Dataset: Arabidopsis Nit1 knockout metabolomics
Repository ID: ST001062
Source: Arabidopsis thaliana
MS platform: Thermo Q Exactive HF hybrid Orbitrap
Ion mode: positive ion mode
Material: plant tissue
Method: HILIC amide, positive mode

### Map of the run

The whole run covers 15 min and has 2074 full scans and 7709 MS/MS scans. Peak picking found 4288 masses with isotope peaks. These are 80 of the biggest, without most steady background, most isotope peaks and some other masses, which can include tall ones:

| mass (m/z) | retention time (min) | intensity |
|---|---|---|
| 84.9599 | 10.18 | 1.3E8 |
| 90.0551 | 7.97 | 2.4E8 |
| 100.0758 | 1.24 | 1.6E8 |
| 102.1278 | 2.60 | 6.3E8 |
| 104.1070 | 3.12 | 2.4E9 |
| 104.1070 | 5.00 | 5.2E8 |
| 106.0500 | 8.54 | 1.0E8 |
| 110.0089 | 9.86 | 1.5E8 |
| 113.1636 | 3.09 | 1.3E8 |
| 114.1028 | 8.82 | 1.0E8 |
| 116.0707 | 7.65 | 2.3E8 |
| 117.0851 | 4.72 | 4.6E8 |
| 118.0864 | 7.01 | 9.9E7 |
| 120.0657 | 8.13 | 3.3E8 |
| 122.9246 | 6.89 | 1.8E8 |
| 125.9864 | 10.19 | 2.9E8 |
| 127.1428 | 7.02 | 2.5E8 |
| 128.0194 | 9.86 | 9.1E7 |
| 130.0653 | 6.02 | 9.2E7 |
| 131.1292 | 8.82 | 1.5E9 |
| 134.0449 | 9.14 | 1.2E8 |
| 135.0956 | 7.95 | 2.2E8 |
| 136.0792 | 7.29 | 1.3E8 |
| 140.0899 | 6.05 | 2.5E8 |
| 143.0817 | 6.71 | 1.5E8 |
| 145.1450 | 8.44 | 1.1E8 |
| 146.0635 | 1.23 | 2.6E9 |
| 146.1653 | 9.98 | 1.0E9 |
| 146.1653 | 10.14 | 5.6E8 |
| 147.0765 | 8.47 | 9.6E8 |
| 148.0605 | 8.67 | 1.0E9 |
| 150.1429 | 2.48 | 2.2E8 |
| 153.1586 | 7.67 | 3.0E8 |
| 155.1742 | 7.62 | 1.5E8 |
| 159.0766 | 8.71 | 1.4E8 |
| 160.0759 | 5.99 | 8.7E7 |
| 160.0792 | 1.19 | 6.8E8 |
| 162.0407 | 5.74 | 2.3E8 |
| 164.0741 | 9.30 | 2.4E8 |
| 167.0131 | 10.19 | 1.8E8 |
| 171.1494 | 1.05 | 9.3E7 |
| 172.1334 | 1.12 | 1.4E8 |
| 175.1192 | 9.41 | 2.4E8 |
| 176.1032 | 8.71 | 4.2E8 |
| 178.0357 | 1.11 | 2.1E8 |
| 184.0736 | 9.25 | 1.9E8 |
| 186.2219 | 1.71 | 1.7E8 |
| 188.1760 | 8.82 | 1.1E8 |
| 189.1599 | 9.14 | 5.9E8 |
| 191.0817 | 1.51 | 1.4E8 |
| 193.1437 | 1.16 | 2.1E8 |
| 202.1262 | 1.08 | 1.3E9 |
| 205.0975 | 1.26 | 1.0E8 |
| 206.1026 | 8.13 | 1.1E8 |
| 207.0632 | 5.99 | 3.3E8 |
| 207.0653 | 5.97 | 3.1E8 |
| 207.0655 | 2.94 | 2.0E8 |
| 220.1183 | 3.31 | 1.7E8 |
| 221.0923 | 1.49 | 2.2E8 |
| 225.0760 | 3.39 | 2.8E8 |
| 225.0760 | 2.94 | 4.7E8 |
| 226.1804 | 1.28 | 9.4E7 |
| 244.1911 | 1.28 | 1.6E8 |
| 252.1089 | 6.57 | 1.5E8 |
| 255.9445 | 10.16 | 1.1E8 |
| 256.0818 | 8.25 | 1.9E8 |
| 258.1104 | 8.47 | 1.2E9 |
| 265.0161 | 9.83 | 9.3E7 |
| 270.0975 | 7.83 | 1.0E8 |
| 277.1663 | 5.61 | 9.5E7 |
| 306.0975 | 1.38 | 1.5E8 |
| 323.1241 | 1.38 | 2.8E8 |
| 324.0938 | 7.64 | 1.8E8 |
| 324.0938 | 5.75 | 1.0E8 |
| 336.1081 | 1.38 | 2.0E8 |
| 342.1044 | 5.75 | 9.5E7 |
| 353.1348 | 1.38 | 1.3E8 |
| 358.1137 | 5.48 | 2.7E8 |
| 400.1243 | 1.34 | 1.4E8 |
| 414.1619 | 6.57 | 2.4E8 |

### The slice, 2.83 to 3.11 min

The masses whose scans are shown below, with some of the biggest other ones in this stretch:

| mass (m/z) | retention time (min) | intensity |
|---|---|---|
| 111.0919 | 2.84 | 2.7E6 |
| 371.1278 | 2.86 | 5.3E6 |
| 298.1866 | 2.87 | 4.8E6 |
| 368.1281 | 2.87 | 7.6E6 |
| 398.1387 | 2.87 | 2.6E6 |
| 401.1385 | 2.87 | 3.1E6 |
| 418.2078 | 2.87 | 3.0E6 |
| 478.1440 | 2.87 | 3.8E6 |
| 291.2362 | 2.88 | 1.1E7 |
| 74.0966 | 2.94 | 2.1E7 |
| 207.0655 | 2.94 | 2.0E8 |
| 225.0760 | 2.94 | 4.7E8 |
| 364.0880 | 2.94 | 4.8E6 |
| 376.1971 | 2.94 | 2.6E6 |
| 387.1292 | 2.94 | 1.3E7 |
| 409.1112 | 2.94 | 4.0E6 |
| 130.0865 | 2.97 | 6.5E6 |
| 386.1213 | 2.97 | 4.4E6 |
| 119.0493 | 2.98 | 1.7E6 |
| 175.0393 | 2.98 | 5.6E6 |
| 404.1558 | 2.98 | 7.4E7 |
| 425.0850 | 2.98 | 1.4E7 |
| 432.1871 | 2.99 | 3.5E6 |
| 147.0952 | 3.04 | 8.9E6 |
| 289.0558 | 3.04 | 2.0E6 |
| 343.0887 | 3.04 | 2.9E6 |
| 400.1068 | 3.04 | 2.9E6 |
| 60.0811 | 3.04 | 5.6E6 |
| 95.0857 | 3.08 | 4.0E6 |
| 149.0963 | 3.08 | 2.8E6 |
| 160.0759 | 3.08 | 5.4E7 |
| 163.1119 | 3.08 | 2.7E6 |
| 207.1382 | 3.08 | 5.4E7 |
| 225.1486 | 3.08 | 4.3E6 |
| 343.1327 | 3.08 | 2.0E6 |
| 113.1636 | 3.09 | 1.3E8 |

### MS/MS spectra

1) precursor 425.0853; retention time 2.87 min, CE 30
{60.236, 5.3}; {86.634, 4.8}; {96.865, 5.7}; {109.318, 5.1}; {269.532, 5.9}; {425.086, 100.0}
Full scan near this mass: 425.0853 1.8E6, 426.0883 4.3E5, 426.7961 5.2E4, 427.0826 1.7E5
Composition C17H22KO10+; not identified further. This ion alone may not settle the call.

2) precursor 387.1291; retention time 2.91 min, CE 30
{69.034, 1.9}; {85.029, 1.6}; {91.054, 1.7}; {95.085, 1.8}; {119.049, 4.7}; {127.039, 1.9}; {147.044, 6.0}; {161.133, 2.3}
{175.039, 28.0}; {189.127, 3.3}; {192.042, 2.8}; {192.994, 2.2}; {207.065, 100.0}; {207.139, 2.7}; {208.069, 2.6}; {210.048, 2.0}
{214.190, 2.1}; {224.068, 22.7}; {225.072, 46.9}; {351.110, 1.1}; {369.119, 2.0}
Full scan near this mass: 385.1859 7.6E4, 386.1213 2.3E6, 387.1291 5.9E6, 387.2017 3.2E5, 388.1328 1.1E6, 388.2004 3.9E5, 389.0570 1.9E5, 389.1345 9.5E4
Elutes with scan 1, and the two masses fit one molecule, C17H22O10, as [M+K]+ there and [M+H]+ here. Tentatively Sinapoylhexoside, COc1cc(C=CC(=O)OC2OC(CO)C(O)C(O)C2O)cc(OC)c1O or a related isomer (C17H22O10, [M+H]+). (p = 0.68).
Chance of each structure for C17H22O10 [M+H]+:
Sinapoylhexoside, COc1cc(C=CC(=O)OC2OC(CO)C(O)C(O)C2O)cc(OC)c1O (25%)
Sinapic acid O-glucoside, COc1cc(C=CC(=O)O)cc(OC)c1OC1OC(CO)C(O)C(O)C1O (5%)
not listed (70%)
Assigned peaks:
m/z 119.049 C8H7O+
m/z 147.044 C9H7O2+
m/z 175.039 C10H7O3+
m/z 207.065 C11H11O4+
m/z 224.068 C11H12O5+•

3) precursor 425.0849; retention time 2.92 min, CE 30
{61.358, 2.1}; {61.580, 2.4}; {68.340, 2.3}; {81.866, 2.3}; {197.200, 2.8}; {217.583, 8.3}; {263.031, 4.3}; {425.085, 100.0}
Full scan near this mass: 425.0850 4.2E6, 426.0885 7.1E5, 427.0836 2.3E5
Comes out with scan 2, and together they fit one molecule, C17H22O10, as [M+H]+ there and [M+K]+ here. So this ion is probably C17H22KO10+.

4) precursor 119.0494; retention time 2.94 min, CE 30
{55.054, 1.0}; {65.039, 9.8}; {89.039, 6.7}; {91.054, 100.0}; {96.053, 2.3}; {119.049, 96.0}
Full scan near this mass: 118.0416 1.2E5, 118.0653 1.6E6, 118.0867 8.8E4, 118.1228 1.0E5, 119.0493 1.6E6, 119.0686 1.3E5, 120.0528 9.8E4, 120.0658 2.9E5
Composition C8H7O+; not identified further. (p = 1.00).
Assigned peaks:
m/z 65.039 C5H5+ loss of C3H2O
m/z 89.039 C7H5+ loss of CH2O
m/z 91.054 C7H7+ loss of CO
m/z 119.049 C8H7O+ precursor

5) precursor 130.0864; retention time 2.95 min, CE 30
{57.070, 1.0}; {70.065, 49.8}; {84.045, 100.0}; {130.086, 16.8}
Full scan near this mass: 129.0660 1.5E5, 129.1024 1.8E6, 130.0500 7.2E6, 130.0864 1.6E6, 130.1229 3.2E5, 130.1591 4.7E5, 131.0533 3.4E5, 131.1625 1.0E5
Ion C6H12NO2+, likely [M+H]+ of C6H11NO2; structure open. (p = 0.89) The spectrum may be mixed.
Assigned peaks:
m/z 70.065 C4H8N+ loss of C2H4O2
m/z 84.045 C4H6NO+ loss of C2H6O
m/z 130.086 C6H12NO2+ precursor

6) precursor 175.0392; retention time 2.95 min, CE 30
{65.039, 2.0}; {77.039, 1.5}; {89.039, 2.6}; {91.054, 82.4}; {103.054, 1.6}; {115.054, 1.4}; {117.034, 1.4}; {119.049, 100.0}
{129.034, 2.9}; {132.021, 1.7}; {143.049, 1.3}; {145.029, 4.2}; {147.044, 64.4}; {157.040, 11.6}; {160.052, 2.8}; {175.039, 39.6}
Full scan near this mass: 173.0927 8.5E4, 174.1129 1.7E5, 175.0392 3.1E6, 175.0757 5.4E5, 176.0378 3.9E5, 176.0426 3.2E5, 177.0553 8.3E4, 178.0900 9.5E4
Comes out with scan 2, which has this ion among its fragments, so it may be a piece broken off in the ion source. Without that clue: Composition C10H7O3+; not identified further. May be an in-source fragment. (p = 1.00).
Assigned peaks:
m/z 91.054 C7H7+ loss of C3O3
m/z 119.049 C8H7O+ loss of C2O2
m/z 145.029 C9H5O2+ loss of CH2O
m/z 147.044 C9H7O2+ loss of CO
m/z 175.039 C10H7O3+ precursor

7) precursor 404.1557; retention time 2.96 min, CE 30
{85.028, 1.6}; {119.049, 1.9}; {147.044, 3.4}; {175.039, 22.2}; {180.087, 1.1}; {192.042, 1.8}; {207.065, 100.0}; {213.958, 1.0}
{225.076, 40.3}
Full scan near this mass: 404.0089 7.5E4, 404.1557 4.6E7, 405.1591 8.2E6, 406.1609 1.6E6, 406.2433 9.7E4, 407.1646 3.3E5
Comes out with scan 2, and the two masses fit one molecule, C17H22O10, as [M+H]+ there and [M+NH4]+ here. Going by this scan only: Tentatively Sinapic acid O-glucoside, COc1cc(C=CC(=O)O)cc(OC)c1OC1OC(CO)C(O)C(O)C1O or a related isomer (C17H22O10, [M+NH4]+). (p = 0.52).
Chance of each structure for C17H22O10 [M+NH4]+:
Sinapic acid O-glucoside, COc1cc(C=CC(=O)O)cc(OC)c1OC1OC(CO)C(O)C(O)C1O (38%)
Sinapoylhexoside, COc1cc(C=CC(=O)OC2OC(CO)C(O)C(O)C2O)cc(OC)c1O (38%)
not listed (24%)
Assigned peaks:
m/z 175.039 C10H7O3+
m/z 207.065 C11H11O4+
m/z 225.076 C11H13O5+

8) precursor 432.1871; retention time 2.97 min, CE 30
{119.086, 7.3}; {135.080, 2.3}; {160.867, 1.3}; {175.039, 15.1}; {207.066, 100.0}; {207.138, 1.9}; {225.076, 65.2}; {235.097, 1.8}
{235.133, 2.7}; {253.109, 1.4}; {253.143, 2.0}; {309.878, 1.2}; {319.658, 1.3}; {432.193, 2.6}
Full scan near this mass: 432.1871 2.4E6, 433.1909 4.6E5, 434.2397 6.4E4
Ion C19H30NO10+, likely [M+NH4]+ of C19H26O10; structure open. (p = 0.97).
Chance of each structure for C19H26O10 [M+NH4]+:
CCOC1OC(COC(=O)C=Cc2cc(OC)c(O)c(OC)c2)C(O)C(O)C1O (in silico) (13%)
CCOC1OC(CO)C(O)C(O)C1OC(=O)C=Cc1cc(OC)c(O)c(OC)c1 (5%)
not listed (82%)
Assigned peaks:
m/z 119.086 C9H11+
m/z 175.039 C10H7O3+
m/z 207.066 C11H11O4+
m/z 225.076 C11H13O5+

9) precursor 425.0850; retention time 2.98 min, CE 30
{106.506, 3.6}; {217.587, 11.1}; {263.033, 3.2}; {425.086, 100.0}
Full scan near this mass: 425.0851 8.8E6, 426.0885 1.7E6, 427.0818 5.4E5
Comes out with scan 2, and together they fit one molecule, C17H22O10, as [M+H]+ there and [M+K]+ here. That would make the ion C17H22KO10+.

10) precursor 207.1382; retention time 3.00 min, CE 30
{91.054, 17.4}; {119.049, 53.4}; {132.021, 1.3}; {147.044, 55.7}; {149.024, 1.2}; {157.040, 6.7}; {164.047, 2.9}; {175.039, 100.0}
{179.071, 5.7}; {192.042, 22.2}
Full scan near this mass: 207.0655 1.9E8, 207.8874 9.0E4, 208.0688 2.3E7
Best ion formula, uncertain: C13H19O2+. May be an in-source fragment. Some main peaks are unassigned, so the spectrum may be mixed. The spectrum may be mixed.

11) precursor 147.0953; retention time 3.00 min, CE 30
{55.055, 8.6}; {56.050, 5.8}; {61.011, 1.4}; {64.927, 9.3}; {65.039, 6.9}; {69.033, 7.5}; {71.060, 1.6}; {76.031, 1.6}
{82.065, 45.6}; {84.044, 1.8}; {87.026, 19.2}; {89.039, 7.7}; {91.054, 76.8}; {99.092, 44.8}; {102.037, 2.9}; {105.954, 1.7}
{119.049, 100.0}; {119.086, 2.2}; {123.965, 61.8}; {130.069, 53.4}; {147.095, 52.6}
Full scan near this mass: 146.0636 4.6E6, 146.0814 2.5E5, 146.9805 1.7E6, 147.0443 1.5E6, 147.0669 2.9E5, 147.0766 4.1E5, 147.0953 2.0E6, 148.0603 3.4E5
Ion C6H15N2S+, likely [M+H]+ of C6H14N2S; structure open. The spectrum may be mixed.

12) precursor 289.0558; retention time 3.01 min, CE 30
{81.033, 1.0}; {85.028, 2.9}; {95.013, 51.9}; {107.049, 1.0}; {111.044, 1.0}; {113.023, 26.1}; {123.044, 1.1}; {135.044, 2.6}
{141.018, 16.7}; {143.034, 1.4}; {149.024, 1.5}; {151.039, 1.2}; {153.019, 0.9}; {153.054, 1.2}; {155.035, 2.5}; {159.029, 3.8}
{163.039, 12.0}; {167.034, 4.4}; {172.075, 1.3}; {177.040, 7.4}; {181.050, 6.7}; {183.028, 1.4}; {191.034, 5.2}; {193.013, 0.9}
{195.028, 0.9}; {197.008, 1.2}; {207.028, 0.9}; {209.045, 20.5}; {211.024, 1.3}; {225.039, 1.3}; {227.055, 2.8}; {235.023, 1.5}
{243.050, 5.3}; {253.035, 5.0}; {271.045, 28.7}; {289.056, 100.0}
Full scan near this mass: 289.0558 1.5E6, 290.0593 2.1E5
Composition C11H13O9+; not identified further. (p = 0.96).
Assigned peaks:
m/z 85.028 C4H5O2+
m/z 95.013 C5H3O2+
m/z 113.023 C5H5O3+
m/z 135.044 C8H7O2+
m/z 141.018 C6H5O4+
m/z 155.035 C7H7O4+
m/z 159.029 C6H7O5+
m/z 163.039 C9H7O3+
m/z 167.034 C8H7O4+
m/z 177.040 C6H9O6+
m/z 181.050 C9H9O4+
m/z 191.034 C10H7O4+
m/z 209.045 C10H9O5+ loss of CH4O4
m/z 227.055 C10H11O6+ loss of CH2O3
m/z 243.050 C10H11O7+ loss of CH2O2
m/z 253.035 C11H9O7+ loss of 2 H2O
m/z 271.045 C11H11O8+ loss of H2O
m/z 289.056 C11H13O9+ precursor

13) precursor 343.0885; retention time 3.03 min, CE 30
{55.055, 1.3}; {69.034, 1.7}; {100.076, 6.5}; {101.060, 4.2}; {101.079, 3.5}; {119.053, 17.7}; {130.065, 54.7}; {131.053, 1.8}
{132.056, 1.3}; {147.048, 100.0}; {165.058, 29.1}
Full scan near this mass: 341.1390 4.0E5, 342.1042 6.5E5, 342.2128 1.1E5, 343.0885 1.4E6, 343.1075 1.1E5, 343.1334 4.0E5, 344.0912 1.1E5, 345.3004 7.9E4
Low-mass fragments fit 130.065 C9H8N+, 100.076 C5H10NO+. Commonly read as 130.065 (indole methylene), though other structures fit.

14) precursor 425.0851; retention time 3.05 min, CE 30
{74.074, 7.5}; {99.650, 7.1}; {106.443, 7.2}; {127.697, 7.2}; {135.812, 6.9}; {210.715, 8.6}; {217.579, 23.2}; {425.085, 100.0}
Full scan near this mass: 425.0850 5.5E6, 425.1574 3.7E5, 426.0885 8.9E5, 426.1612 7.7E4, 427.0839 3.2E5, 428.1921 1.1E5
Elutes with scan 2, and together they fit one molecule, C17H22O10, as [M+H]+ there and [M+K]+ here. That would make the ion C17H22KO10+.

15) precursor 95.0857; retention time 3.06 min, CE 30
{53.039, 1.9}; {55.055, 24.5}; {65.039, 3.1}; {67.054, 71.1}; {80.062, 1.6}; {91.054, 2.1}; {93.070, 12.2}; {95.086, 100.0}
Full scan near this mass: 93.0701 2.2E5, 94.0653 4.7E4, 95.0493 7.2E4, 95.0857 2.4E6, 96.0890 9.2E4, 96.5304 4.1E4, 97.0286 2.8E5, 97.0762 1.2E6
Composition C7H11+; not identified further. May be an in-source fragment. (p = 1.00).
Assigned peaks:
m/z 55.055 C4H7+ loss of C3H4
m/z 65.039 C5H5+ loss of C2H6
m/z 67.054 C5H7+ loss of C2H4
m/z 95.086 C7H11+ precursor

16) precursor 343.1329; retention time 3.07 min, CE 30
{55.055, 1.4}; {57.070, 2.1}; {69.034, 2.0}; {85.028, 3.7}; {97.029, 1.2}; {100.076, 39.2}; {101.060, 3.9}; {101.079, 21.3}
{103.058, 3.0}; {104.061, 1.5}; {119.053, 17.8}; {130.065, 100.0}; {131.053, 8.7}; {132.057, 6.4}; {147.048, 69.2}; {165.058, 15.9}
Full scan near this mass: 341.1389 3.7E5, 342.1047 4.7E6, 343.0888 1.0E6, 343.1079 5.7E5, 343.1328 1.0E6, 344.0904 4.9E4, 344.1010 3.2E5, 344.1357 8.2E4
Ion C15H23N2O5S+, likely [M+NH4]+ of C15H19NO5S; structure open. (p = 0.77) The spectrum may be mixed.
Chance of each structure for C15H19NO5S [M+NH4]+:
OCC1OC(SCc2c[nH]c3ccccc23)C(O)C(O)C1O (in silico) (19%)
not listed (81%)
Assigned peaks:
m/z 100.076 C5H10NO+
m/z 119.053 C5H11OS+
m/z 130.065 C9H8N+
m/z 131.053 C6H11OS+
m/z 147.048 C6H11O2S+
m/z 165.058 C6H13O3S+

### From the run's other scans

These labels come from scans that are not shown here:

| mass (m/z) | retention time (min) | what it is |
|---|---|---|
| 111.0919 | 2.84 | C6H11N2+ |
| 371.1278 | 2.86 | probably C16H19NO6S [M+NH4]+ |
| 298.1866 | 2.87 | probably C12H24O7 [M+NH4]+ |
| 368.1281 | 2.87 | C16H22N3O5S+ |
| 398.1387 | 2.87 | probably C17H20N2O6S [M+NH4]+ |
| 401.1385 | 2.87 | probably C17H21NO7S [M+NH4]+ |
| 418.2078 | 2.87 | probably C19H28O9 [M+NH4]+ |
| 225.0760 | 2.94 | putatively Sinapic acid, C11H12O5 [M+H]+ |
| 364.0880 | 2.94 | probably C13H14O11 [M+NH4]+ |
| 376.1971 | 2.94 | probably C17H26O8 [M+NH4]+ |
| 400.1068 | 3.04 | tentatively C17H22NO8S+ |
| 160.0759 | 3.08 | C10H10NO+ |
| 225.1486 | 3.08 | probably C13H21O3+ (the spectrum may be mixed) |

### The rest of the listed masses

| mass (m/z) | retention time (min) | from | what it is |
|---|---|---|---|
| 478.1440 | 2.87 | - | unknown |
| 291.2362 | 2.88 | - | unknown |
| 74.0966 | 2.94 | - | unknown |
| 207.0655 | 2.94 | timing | probably [M+H-H2O]+ of the molecule that gives 225.0760 (putatively Sinapic acid) |
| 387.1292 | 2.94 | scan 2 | tentatively Sinapoylhexoside or an isomer, C17H22O10 [M+H]+ |
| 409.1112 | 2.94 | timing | probably [M+Na]+ of the molecule that gives 387.1292 (tentatively Sinapoylhexoside or an isomer) |
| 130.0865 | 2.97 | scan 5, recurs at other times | probably C6H11NO2 [M+H]+ (the spectrum may be mixed) (perhaps background, or a peak's tail) |
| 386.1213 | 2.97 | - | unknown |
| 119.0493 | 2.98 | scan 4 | C8H7O+ |
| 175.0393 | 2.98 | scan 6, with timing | C10H7O3+, probably an in-source fragment of the molecule that gives 404.1558 (tentatively Sinapic acid O-glucoside or an isomer) |
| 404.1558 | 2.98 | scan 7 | tentatively Sinapic acid O-glucoside or an isomer, C17H22O10 [M+NH4]+ |
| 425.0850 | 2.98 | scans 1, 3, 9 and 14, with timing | probably [M+K]+ of the molecule that gives 404.1558 (tentatively Sinapic acid O-glucoside or an isomer) |
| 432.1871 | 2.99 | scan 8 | probably C19H26O10 [M+NH4]+ |
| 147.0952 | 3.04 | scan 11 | probably C6H14N2S [M+H]+ (the spectrum may be mixed) |
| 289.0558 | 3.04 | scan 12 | C11H13O9+ |
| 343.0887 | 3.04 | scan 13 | unknown |
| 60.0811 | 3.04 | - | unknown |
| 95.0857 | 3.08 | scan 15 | C7H11+ |
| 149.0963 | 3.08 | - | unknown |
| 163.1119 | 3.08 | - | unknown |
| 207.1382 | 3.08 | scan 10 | tentatively C13H19O2+ (the spectrum may be mixed) |
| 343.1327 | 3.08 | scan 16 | probably C15H19NO5S [M+NH4]+ (the spectrum may be mixed) |
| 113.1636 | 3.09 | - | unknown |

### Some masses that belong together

- At 2.94 min, 2 masses probably come from one molecule, putatively Sinapic acid (C11H12O5): 225.0760 [M+H]+ and 207.0655 [M+H-H2O]+.
- At 2.94 min, 2 masses probably come from one molecule, tentatively Sinapoylhexoside or an isomer (C17H22O10): 387.1292 [M+H]+ and 409.1112 [M+Na]+.
- At 2.98 min, 3 masses probably come from one molecule, tentatively Sinapic acid O-glucoside or an isomer (C17H22O10): 404.1558 [M+NH4]+, 425.0850 [M+K]+ and 175.0393 fragment.